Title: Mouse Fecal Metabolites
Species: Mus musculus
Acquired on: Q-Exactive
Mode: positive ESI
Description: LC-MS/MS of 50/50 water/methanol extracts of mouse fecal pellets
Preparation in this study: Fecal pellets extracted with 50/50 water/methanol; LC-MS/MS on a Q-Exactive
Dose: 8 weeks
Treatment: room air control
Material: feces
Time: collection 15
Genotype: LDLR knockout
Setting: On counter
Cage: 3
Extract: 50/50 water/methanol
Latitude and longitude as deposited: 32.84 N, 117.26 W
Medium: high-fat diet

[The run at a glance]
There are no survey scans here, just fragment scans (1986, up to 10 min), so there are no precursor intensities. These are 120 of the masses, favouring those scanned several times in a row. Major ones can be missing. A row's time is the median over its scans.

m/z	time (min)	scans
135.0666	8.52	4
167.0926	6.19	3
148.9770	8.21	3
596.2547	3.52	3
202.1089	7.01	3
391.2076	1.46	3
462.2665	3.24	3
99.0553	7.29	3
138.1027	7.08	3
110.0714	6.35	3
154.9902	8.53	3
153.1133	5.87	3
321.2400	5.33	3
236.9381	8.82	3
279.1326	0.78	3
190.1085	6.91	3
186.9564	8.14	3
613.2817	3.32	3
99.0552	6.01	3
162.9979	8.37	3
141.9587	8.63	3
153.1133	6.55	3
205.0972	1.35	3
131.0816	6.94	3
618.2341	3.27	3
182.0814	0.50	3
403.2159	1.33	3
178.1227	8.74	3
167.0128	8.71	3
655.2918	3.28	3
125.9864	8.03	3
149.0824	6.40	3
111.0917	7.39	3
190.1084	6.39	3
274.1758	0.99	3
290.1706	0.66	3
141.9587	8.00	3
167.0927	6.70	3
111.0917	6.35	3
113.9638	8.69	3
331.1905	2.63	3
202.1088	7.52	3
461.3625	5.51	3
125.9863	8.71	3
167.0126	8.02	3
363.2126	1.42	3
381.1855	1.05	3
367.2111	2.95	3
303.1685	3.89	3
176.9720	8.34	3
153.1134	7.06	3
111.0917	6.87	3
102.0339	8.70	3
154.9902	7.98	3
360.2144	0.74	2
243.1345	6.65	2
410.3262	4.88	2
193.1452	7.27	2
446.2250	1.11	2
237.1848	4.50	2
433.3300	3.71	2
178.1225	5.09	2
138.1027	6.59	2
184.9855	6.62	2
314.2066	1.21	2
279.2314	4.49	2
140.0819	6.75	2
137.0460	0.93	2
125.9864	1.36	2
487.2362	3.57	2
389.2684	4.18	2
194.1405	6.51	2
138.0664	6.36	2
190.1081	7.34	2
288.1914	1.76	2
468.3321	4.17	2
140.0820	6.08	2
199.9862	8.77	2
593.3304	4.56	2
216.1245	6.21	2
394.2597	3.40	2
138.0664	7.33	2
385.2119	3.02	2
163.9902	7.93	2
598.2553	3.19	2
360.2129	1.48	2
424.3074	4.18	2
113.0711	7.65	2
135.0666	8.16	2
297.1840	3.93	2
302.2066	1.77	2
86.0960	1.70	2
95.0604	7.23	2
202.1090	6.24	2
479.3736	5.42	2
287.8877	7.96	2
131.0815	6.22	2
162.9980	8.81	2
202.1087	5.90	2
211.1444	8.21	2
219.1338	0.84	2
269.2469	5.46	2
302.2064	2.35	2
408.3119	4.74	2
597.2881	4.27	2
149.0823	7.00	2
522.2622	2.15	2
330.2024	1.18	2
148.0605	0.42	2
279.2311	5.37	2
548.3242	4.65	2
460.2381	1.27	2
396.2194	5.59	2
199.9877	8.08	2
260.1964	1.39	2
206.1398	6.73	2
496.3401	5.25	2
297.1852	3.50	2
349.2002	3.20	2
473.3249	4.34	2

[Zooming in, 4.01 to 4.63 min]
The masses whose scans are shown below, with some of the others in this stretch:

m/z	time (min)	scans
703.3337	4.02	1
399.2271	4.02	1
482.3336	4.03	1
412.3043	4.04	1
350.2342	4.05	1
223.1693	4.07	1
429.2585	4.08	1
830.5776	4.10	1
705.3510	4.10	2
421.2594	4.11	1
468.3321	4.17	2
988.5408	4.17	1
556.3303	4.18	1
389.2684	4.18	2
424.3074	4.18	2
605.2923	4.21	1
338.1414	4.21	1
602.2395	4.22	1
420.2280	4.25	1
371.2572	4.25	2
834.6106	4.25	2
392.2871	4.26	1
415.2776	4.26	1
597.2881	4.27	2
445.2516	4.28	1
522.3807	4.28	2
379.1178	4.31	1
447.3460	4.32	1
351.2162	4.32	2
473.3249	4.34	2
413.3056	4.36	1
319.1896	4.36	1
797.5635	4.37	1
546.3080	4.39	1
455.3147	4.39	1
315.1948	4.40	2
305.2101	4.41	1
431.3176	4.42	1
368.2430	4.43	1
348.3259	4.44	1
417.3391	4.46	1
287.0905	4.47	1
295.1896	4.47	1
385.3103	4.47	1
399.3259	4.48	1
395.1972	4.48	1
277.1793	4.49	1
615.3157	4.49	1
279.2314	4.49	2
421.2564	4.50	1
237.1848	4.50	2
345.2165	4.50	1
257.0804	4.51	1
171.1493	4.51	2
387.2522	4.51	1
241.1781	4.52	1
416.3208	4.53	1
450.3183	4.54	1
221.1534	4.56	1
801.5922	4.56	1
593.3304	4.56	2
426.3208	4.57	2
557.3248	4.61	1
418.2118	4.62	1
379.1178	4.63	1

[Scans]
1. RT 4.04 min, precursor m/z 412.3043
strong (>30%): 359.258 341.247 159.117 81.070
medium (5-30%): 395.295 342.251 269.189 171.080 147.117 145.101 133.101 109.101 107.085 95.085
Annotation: The ion is C23H42NO5+. A better scan would help confirm this. Confidence 0.95.
Fragment ions:
81.070 C6H9+
95.085 C7H11+
107.085 C8H11+
109.101 C8H13+
133.101 C10H13+
145.101 C11H13+
147.117 C11H15+
159.117 C12H15+
171.080 C12H11O+
341.247 C23H33O2+
359.258 C23H35O3+ loss of 2 H2O + NH3

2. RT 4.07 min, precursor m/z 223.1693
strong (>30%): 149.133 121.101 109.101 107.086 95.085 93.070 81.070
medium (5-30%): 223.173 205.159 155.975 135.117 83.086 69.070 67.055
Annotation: The ion is C14H23O2+. Confidence 1.00.
Fragment ions:
67.055 C5H7+ loss of C9H16O2
69.070 C5H9+ loss of C9H14O2
81.070 C6H9+ loss of C8H14O2
83.086 C6H11+ loss of C8H12O2
93.070 C7H9+ loss of C7H14O2
95.085 C7H11+ loss of C7H12O2
107.086 C8H11+ loss of C6H12O2
109.101 C8H13+ loss of C6H10O2
121.101 C9H13+ loss of C5H10O2
135.117 C10H15+ loss of C4H8O2
149.133 C11H17+ loss of C3H6O2
205.159 C14H21O+ loss of H2O

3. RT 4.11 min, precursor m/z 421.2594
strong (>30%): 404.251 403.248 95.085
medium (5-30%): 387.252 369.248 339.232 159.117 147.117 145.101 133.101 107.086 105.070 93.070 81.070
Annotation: The ion is C24H37O6+. Confidence 0.98. Likely class: Steroids and steroid derivatives.
Fragment ions:
81.070 C6H9+
93.070 C7H9+
95.085 C7H11+
105.070 C8H9+
107.086 C8H11+
133.101 C10H13+
145.101 C11H13+
147.117 C11H15+
159.117 C12H15+
339.232 C23H31O2+
403.248 C24H35O5+ loss of H2O

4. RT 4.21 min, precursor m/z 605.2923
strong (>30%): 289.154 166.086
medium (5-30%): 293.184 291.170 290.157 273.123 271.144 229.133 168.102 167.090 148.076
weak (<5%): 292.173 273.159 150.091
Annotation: The ion is C33H41N4O7+. Confidence 0.92. Likely class: Tetrapyrroles and derivatives.
Fragment ions:
148.076 C9H10NO+
150.091 C9H12NO+
166.086 C9H12NO2+
168.102 C9H14NO2+
229.133 C14H17N2O+
271.144 C16H19N2O2+
273.123 C15H17N2O3+
273.159 C16H21N2O2+
289.154 C16H21N2O3+
291.170 C16H23N2O3+

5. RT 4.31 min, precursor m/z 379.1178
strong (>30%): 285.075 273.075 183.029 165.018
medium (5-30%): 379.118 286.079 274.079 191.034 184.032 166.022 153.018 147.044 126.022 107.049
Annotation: C22H19O6+; most likely C22H18O6 as [M+H]+. No structure assigned. Confidence 1.00. Likely class: Diarylheptanoids.
Fragment ions:
107.049 C7H7O+
147.044 C9H7O2+
153.018 C7H5O4+
165.018 C8H5O4+
183.029 C8H7O5+ loss of C14H12O
191.034 C10H7O4+ loss of C12H12O2
273.075 C15H13O5+ loss of C7H6O
285.075 C16H13O5+ loss of C6H6O
379.118 precursor
Candidates for C22H18O6 [M+H]+, with the chance of each:
Phelligrin A, O=C1CC(c2ccc(O)cc2)Oc2cc(O)c(Cc3ccccc3O)c(O)c21 0.13
O=C1CC(c2ccc(O)cc2)Oc2c(Cc3ccccc3O)c(O)cc(O)c21 (in silico) 0.04
something else 0.83

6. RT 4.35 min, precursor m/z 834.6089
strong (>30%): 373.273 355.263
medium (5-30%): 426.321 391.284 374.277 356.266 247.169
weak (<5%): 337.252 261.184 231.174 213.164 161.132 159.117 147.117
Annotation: The ion is C48H84NO10+. Confidence 0.95.
Fragment ions:
147.117 C11H15+
159.117 C12H15+
161.132 C12H17+
213.164 C16H21+
247.169 C16H23O2+
337.252 C24H33O+
355.263 C24H35O2+
373.273 C24H37O3+
391.284 C24H39O4+
426.321 C24H44NO5+

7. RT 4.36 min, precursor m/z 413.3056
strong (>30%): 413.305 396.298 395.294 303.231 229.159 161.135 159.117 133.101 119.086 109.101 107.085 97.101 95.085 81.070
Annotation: The ion is C27H41O3+. Confidence 0.99. Likely class: Steroids and steroid derivatives.
Fragment ions:
81.070 C6H9+
95.085 C7H11+
97.101 C7H13+
107.085 C8H11+
109.101 C8H13+
119.086 C9H11+
133.101 C10H13+
159.117 C12H15+
229.159 C16H21O+ loss of C11H20O2
303.231 C20H31O2+ loss of C7H10O
395.294 C27H39O2+ loss of H2O
413.305 precursor

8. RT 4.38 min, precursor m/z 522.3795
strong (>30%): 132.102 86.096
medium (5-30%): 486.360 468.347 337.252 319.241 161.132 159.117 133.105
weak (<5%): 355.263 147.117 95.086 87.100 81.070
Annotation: C30H52NO6+; most likely C30H51NO6 as [M+H]+. No structure assigned. Confidence 0.96. Likely class: Steroids and steroid derivatives.
Fragment ions:
86.096 C5H12N+
95.086 C7H11+
132.102 C6H14NO2+
159.117 C12H15+
161.132 C12H17+
468.347 C30H46NO3+ loss of 3 H2O
486.360 C30H48NO4+ loss of 2 H2O
Candidates for C30H51NO6 [M+H]+, with the chance of each:
CC(C)CC(NC(=O)CCC(C)C1CCC2C3C(O)C(O)C4CC(O)CCC4(C)C3CCC12C)C(=O)O (in silico) 0.20
Ile/Leu-gMCA, CCC(C)C(NC(=O)CCC(C)C1CCC2C3C(O)C(O)C4CC(O)CCC4(C)C3CCC12C)C(=O)O (in silico) 0.03
something else 0.77

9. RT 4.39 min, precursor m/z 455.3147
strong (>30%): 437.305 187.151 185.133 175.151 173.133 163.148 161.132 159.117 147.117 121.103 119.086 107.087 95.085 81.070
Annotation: The ion is C29H43O4+. Confidence 1.00.
Fragment ions:
81.070 C6H9+
95.085 C7H11+
107.087 C8H11+
119.086 C9H11+
147.117 C11H15+
159.117 C12H15+
161.132 C12H17+
163.148 C12H19+
173.133 C13H17+
185.133 C14H17+
437.305 C29H41O3+ loss of H2O

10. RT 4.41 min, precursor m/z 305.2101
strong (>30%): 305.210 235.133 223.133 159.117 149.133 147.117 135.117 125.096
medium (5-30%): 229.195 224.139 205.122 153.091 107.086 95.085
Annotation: The ion is C19H29O3+. Confidence 1.00.
Fragment ions:
95.085 C7H11+
107.086 C8H11+ loss of C11H18O3
125.096 C8H13O+ loss of C11H16O2
135.117 C10H15+ loss of C9H14O3
147.117 C11H15+ loss of C8H14O3
149.133 C11H17+ loss of C8H12O3
153.091 C9H13O2+ loss of C10H16O
159.117 C12H15+ loss of C7H14O3
205.122 C13H17O2+ loss of C6H12O
223.133 C13H19O3+ loss of C6H10
229.195 C17H25+ loss of C2H4O3
235.133 C14H19O3+ loss of C5H10
305.210 precursor

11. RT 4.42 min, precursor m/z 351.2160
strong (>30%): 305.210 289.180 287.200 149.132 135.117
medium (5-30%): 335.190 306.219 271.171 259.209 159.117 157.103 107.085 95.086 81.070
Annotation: C20H31O5+; most likely C20H30O5 as [M+H]+. No structure assigned. Confidence 0.94.
Fragment ions:
81.070 C6H9+
95.086 C7H11+
107.085 C8H11+
135.117 C10H15+
149.132 C11H17+
159.117 C12H15+ loss of C8H16O5
271.171 C18H23O2+
287.200 C19H27O2+ loss of CH2O2 + H2O
289.180 C18H25O3+ loss of C2H6O2
305.210 C19H29O3+ loss of CH2O2

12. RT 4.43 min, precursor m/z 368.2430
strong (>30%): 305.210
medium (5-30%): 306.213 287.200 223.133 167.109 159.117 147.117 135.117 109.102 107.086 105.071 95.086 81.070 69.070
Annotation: C20H34NO5+; most likely C20H30O5 as [M+NH4]+. No structure assigned. Confidence 0.95.
Fragment ions:
69.070 C5H9+
81.070 C6H9+
95.086 C7H11+
105.071 C8H9+
107.086 C8H11+
109.102 C8H13+
135.117 C10H15+
147.117 C11H15+
159.117 C12H15+
223.133 C13H19O3+ loss of C7H15NO2
287.200 C19H27O2+
305.210 C19H29O3+ loss of CH5NO2

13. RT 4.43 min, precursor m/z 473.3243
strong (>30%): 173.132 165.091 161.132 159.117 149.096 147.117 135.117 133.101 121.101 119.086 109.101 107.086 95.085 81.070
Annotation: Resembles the [M+H]+ spectrum of Enoxolone (CC1(C(=O)O)CCC2(C)CCC3(C)C(=C2C1)CC(=O)C1C2(C)CCC(O)C(C)(C)C2CCC13C, m/z 471.3469); the precursor differs by +O -CH2. That gives C29H44O5 ([M+H]+). The formula is firmer than the structure.
Fragment ions:
81.070 C6H9+
95.085 C7H11+
107.086 C8H11+
109.101 C8H13+
119.086 C9H11+
121.101 C9H13+
133.101 C10H13+
135.117 C10H15+
147.117 C11H15+
149.096 C10H13O+
159.117 C12H15+
161.132 C12H17+
173.132 C13H17+

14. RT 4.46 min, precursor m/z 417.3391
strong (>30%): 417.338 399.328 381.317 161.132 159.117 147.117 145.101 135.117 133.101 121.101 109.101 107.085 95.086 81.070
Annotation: The ion is C27H45O3+. Confidence 1.00.
Fragment ions:
81.070 C6H9+
95.086 C7H11+
107.085 C8H11+
109.101 C8H13+
121.101 C9H13+
133.101 C10H13+
135.117 C10H15+
145.101 C11H13+
147.117 C11H15+
159.117 C12H15+
161.132 C12H17+
381.317 C27H41O+ loss of 2 H2O
399.328 C27H43O2+ loss of H2O
417.338 precursor
Candidates for C27H44O3 [M+H]+, with the chance of each:
Secalciferol, C=C1CCC(O)CC1=CC=C1CCCC2(C)C1CCC2C(C)CCC(O)C(C)(C)O 0.20
C=C1CCC(O)CC1=CC=C1CCCC2(C)C1CCC2C(C)CCCC(C)(O)CO 0.08
Calcitriol, C=C1C(=CC=C2CCCC3(C)C2CCC3C(C)CCCC(C)(C)O)CC(O)CC1O 0.05
something else 0.67

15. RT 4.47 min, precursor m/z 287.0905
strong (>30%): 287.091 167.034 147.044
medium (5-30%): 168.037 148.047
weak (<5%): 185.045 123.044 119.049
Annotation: [M+H]+ of Sakuranetin (C16H14O5); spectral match. COc1cc(O)c2c(c1)OC(c1ccc(O)cc1)CC2=O. Belongs to Phenylpropanoids and polyketides > Flavonoids.
Fragment ions:
119.049 C8H7O+ loss of C8H8O4
123.044 C7H7O2+ loss of C9H8O3
147.044 C9H7O2+ loss of C7H8O3
167.034 C8H7O4+ loss of C8H8O
287.091 precursor

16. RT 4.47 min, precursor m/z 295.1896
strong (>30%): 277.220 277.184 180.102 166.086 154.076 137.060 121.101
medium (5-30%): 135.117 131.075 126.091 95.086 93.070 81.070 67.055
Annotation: The ion is C17H27O4+. Confidence 0.98.
Fragment ions:
67.055 C5H7+
81.070 C6H9+
93.070 C7H9+
95.086 C7H11+
121.101 C9H13+ loss of C8H14O4
135.117 C10H15+ loss of C7H12O4
137.060 C8H9O2+ loss of C9H18O2
Candidates for C17H26O4 [M+H]+, with the chance of each:
6-Gingerol, CCCCCC(O)CC(=O)CCc1ccc(O)c(OC)c1 0.11
something else 0.89

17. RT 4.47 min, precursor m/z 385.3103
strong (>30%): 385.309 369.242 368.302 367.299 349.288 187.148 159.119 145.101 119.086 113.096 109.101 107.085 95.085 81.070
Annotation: The ion is C26H41O2+. Confidence 0.99.
Fragment ions:
81.070 C6H9+
95.085 C7H11+
107.085 C8H11+
109.101 C8H13+
113.096 C7H13O+
119.086 C9H11+
145.101 C11H13+
187.148 C14H19+ loss of C12H22O2
349.288 C26H37+ loss of 2 H2O
367.299 C26H39O+ loss of H2O
385.309 precursor
Candidates for C26H44O4 [M+H-2H2O]+, with the chance of each:
CCC(=O)CCC(C)C1CCC2C3C(O)CC4CC(O)CCC4(C)C3CC(O)C12C 0.42
CCC(=O)CCC(C)C1CCC2C3CC(O)C4CC(O)CCC4(C)C3CC(O)C12C 0.05
CC(=O)CCC(C)C1CCC2C3C(O)CC4(C)CC(O)CCC4(C)C3CC(O)C12C 0.04
CCC(=O)CCC(C)C1CCC2C3CC(O)C4(O)CC(O)CCC4(C)C3CCC12C (in silico) 0.03
something else 0.46

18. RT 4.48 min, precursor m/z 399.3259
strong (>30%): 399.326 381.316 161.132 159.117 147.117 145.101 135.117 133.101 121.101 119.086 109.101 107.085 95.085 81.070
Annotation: Ion formula probably C27H43O2+. Confidence 0.80.
Fragment ions:
81.070 C6H9+
95.085 C7H11+
107.085 C8H11+
109.101 C8H13+
119.086 C9H11+
121.101 C9H13+
133.101 C10H13+
135.117 C10H15+
145.101 C11H13+
147.117 C11H15+
159.117 C12H15+
161.132 C12H17+
381.316 C27H41O+ loss of H2O
399.326 precursor

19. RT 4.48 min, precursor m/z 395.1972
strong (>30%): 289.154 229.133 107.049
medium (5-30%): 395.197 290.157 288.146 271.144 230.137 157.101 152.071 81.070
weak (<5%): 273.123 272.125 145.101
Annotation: C23H27N2O4+; most likely C23H26N2O4 as [M+H]+. No structure assigned. Confidence 0.95.
Fragment ions:
81.070 C6H9+
107.049 C7H7O+
152.071 C8H10NO2+
157.101 C12H13+
229.133 C14H17N2O+ loss of C9H10O3
271.144 C16H19N2O2+ loss of C7H8O2
289.154 C16H21N2O3+ loss of C7H6O
395.197 precursor

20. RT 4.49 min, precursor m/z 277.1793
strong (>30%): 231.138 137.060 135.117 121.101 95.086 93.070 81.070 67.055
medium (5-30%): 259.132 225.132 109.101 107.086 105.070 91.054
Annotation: The ion is C17H25O3+. Confidence 1.00.
Fragment ions:
67.055 C5H7+
81.070 C6H9+ loss of C11H16O3
91.054 C7H7+ loss of C10H18O3
93.070 C7H9+ loss of C10H16O3
95.086 C7H11+ loss of C10H14O3
105.070 C8H9+ loss of C9H16O3
107.086 C8H11+ loss of C9H14O3
109.101 C8H13+ loss of C9H12O3
121.101 C9H13+ loss of C8H12O3
135.117 C10H15+ loss of C7H10O3
137.060 C8H9O2+ loss of C9H16O
231.138 C15H19O2+ loss of C2H6O
Candidates for C17H24O3 [M+H]+, with the chance of each:
shogaol, CCCCCC=CC(=O)CCc1ccc(O)c(OC)c1 0.15
something else 0.85

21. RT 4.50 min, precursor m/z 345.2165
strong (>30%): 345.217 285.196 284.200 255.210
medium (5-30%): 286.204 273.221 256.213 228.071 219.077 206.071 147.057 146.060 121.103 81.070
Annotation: Candidate ion formulas, none certain: C20H29N2O3+ 0.25. Precursor loses C2H4O2 to 285.196. Small ions: 121.103 C9H13+, 81.070 C6H9+.

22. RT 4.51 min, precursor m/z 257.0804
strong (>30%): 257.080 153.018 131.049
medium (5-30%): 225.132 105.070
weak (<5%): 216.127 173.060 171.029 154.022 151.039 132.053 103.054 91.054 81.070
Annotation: Tentative: Pinocembrin (C15H12O4, [M+H]+), c12c(O)cc(O)cc1OC(c1ccccc1)CC2=O, or a close isomer.
Fragment ions:
103.054 C8H7+ loss of C7H6O4
131.049 C9H7O+ loss of C6H6O3
151.039 C8H7O3+ loss of C7H6O
153.018 C7H5O4+ loss of C8H8
173.060 C11H9O2+ loss of C4H4O2
257.080 precursor

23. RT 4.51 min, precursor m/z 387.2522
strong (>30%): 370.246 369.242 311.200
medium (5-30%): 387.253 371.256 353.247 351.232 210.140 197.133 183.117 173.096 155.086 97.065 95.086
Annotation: The ion is C24H35O4+. Confidence 1.00.
Fragment ions:
95.086 C7H11+
97.065 C6H9O+
155.086 C12H11+
173.096 C12H13O+
183.117 C14H15+
197.133 C15H17+ loss of C9H18O4
311.200 C21H27O2+ loss of C3H8O2
351.232 C24H31O2+ loss of 2 H2O
369.242 C24H33O3+ loss of H2O
387.253 precursor
Candidates, with the chance of each:
12alpha-hydroxy-3-oxochola-4,6-dien-24-oate, CC(CCC(=O)O)C1CCC2C3C=CC4=CC(=O)CCC4(C)C3CC(O)C12C as [M+H]+ 0.30
7alpha,12alpha-dihydroxy-3-oxochol-4-en-24-oate, CC(CCC(=O)O)C1CCC2C3C(O)CC4=CC(=O)CCC4(C)C3CC(O)C12C as [M+H-H2O]+ 0.05
something else 0.65

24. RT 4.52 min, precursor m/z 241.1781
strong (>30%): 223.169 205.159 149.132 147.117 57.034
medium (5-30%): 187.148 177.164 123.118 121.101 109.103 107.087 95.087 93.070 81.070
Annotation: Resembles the [M+H-H2O]+ spectrum of FA 18:1;O2 (m/z 297.2424); the precursor differs by -C4H8. Ion formula C14H25O3+. Treat the relationship as a lead only.
Fragment ions:
57.034 C3H5O+ loss of C11H20O2
81.070 C6H9+ loss of C8H16O3
93.070 C7H9+ loss of C7H16O3
95.087 C7H11+ loss of C7H14O3
107.087 C8H11+ loss of C6H14O3
109.103 C8H13+ loss of C6H12O3
121.101 C9H13+ loss of C5H12O3
147.117 C11H15+
149.132 C11H17+ loss of C3H8O3
187.148 C14H19+ loss of 3 H2O
205.159 C14H21O+ loss of 2 H2O
223.169 C14H23O2+ loss of H2O

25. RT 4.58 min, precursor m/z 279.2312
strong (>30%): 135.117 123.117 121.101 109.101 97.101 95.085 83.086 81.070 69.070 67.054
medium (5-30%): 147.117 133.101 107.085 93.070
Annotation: The ion is C18H31O2+. Confidence 1.00. Likely class: Fatty Acyls.
Fragment ions:
67.054 C5H7+
69.070 C5H9+
81.070 C6H9+ loss of C12H22O2
83.086 C6H11+ loss of C12H20O2
93.070 C7H9+ loss of C11H22O2
95.085 C7H11+ loss of C11H20O2
97.101 C7H13+ loss of C11H18O2
107.085 C8H11+ loss of C10H20O2
109.101 C8H13+ loss of C10H18O2
121.101 C9H13+ loss of C9H18O2
123.117 C9H15+ loss of C9H16O2
133.101 C10H13+ loss of C8H18O2
135.117 C10H15+ loss of C8H16O2
147.117 C11H15+ loss of C7H16O2

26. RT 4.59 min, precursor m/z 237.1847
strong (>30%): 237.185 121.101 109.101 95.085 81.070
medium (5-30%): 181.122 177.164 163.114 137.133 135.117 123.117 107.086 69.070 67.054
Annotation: The ion is C15H25O2+. Confidence 1.00.
Fragment ions:
67.054 C5H7+ loss of C10H18O2
69.070 C5H9+ loss of C10H16O2
81.070 C6H9+ loss of C9H16O2
95.085 C7H11+ loss of C8H14O2
107.086 C8H11+ loss of C7H14O2
109.101 C8H13+ loss of C7H12O2
121.101 C9H13+ loss of C6H12O2
123.117 C9H15+ loss of C6H10O2
135.117 C10H15+ loss of C5H10O2
137.133 C10H17+ loss of C5H8O2
177.164 C13H21+ loss of C2H4O2
181.122 C11H17O2+ loss of C4H8
237.185 precursor

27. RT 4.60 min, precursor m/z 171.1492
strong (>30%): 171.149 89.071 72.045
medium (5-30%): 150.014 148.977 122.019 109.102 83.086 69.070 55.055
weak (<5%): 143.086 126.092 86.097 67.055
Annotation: Tentatively 3-Cyclohexyl-1,1-dimethylurea, CN(C)C(=O)NC1CCCCC1 (C9H18N2O, [M+H]+). Confidence 0.62.
Fragment ions:
55.055 C4H7+ loss of C5H12N2O
67.055 C5H7+ loss of C4H12N2O
69.070 C5H9+ loss of C4H10N2O
72.045 C3H6NO+ loss of C6H13N
83.086 C6H11+ loss of C3H8N2O
86.097 C5H12N+ loss of C4H7NO
89.071 C3H9N2O+ loss of C6H10
109.102 C8H13+ loss of CH6N2O
171.149 precursor
Candidates for C9H18N2O [M+H]+, with the chance of each:
3-Cyclohexyl-1,1-dimethylurea, CN(C)C(=O)NC1CCCCC1 0.62
something else 0.38

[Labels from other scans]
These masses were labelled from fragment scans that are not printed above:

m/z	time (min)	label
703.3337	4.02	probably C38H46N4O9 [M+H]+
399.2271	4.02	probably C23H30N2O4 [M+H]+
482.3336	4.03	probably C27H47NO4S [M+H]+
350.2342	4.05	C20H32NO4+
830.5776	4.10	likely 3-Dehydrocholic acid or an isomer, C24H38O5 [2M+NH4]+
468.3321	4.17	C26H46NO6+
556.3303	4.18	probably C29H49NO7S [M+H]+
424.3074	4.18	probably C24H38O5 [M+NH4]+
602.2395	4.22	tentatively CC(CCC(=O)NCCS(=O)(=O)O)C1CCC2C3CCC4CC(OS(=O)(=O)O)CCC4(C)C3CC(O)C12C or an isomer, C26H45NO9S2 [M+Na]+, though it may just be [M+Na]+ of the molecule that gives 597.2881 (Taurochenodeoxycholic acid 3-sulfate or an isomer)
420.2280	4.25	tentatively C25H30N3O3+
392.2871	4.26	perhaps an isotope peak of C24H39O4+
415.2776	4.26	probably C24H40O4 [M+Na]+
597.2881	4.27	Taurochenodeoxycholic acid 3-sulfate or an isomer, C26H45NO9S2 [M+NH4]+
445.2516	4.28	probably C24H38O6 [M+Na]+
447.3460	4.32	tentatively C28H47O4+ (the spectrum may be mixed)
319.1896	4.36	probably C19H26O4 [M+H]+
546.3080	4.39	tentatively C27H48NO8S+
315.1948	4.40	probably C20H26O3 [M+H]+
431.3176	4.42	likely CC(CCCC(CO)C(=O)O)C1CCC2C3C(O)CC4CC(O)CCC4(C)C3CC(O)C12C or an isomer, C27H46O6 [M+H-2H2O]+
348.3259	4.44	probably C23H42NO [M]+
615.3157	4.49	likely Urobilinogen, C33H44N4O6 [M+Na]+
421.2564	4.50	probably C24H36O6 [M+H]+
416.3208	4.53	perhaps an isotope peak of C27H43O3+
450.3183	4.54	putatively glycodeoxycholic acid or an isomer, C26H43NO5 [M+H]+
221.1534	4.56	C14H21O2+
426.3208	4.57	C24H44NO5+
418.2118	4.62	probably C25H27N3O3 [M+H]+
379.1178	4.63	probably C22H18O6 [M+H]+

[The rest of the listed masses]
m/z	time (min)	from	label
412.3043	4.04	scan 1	probably C23H42NO5+
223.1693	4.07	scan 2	C14H23O2+
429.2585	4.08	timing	probably [M+Na]+ of the molecule that gives 830.5776 (likely 3-Dehydrocholic acid or an isomer)
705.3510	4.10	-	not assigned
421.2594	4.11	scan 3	C24H37O6+
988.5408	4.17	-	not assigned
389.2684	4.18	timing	probably [M+H-H2O]+ of the molecule that gives 424.3074 (C24H38O5)
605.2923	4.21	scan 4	C33H41N4O7+
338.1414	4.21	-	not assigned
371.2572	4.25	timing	probably [M+H-2H2O]+ of the molecule that gives 424.3074 (C24H38O5)
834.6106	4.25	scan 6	C48H84NO10+
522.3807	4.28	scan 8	probably C30H51NO6 [M+H]+
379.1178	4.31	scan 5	probably C22H18O6 [M+H]+
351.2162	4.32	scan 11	probably C20H30O5 [M+H]+
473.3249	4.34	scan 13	probably C29H44O5 [M+H]+
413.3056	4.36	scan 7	C27H41O3+
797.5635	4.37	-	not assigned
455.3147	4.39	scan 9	C29H43O4+
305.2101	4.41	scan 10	C19H29O3+
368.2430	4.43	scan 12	probably C20H30O5 [M+NH4]+
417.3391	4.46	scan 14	C27H45O3+
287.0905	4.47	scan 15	putatively Sakuranetin, C16H14O5 [M+H]+
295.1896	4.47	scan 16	C17H27O4+
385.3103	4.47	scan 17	C26H41O2+
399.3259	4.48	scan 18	tentatively C27H43O2+
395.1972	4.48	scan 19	probably C23H26N2O4 [M+H]+
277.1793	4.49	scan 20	C17H25O3+
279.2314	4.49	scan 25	C18H31O2+
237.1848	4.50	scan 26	C15H25O2+
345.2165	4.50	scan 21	not assigned
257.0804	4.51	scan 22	tentatively Pinocembrin or an isomer, C15H12O4 [M+H]+
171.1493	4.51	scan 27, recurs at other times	tentatively 3-Cyclohexyl-1,1-dimethylurea, C9H18N2O [M+H]+ (perhaps background, or a peak's tail)
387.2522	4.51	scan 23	C24H35O4+
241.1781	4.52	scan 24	C14H25O3+
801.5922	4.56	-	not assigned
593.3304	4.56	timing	probably [M+H]+ of the molecule that gives 615.3157 (likely Urobilinogen)
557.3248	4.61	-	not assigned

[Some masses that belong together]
- At 4.10 min, 2 masses probably come from one molecule, likely 3-Dehydrocholic acid or an isomer (C24H38O5): 830.5776 [2M+NH4]+ and 429.2585 [M+Na]+.
- At 4.18 min, 3 masses probably come from one molecule, C24H38O5: 424.3074 [M+NH4]+, 389.2684 [M+H-H2O]+ and 371.2572 [M+H-2H2O]+.
- At 4.49 min, 2 masses probably come from one molecule, likely Urobilinogen (C33H44N4O6): 615.3157 [M+Na]+ and 593.3304 [M+H]+.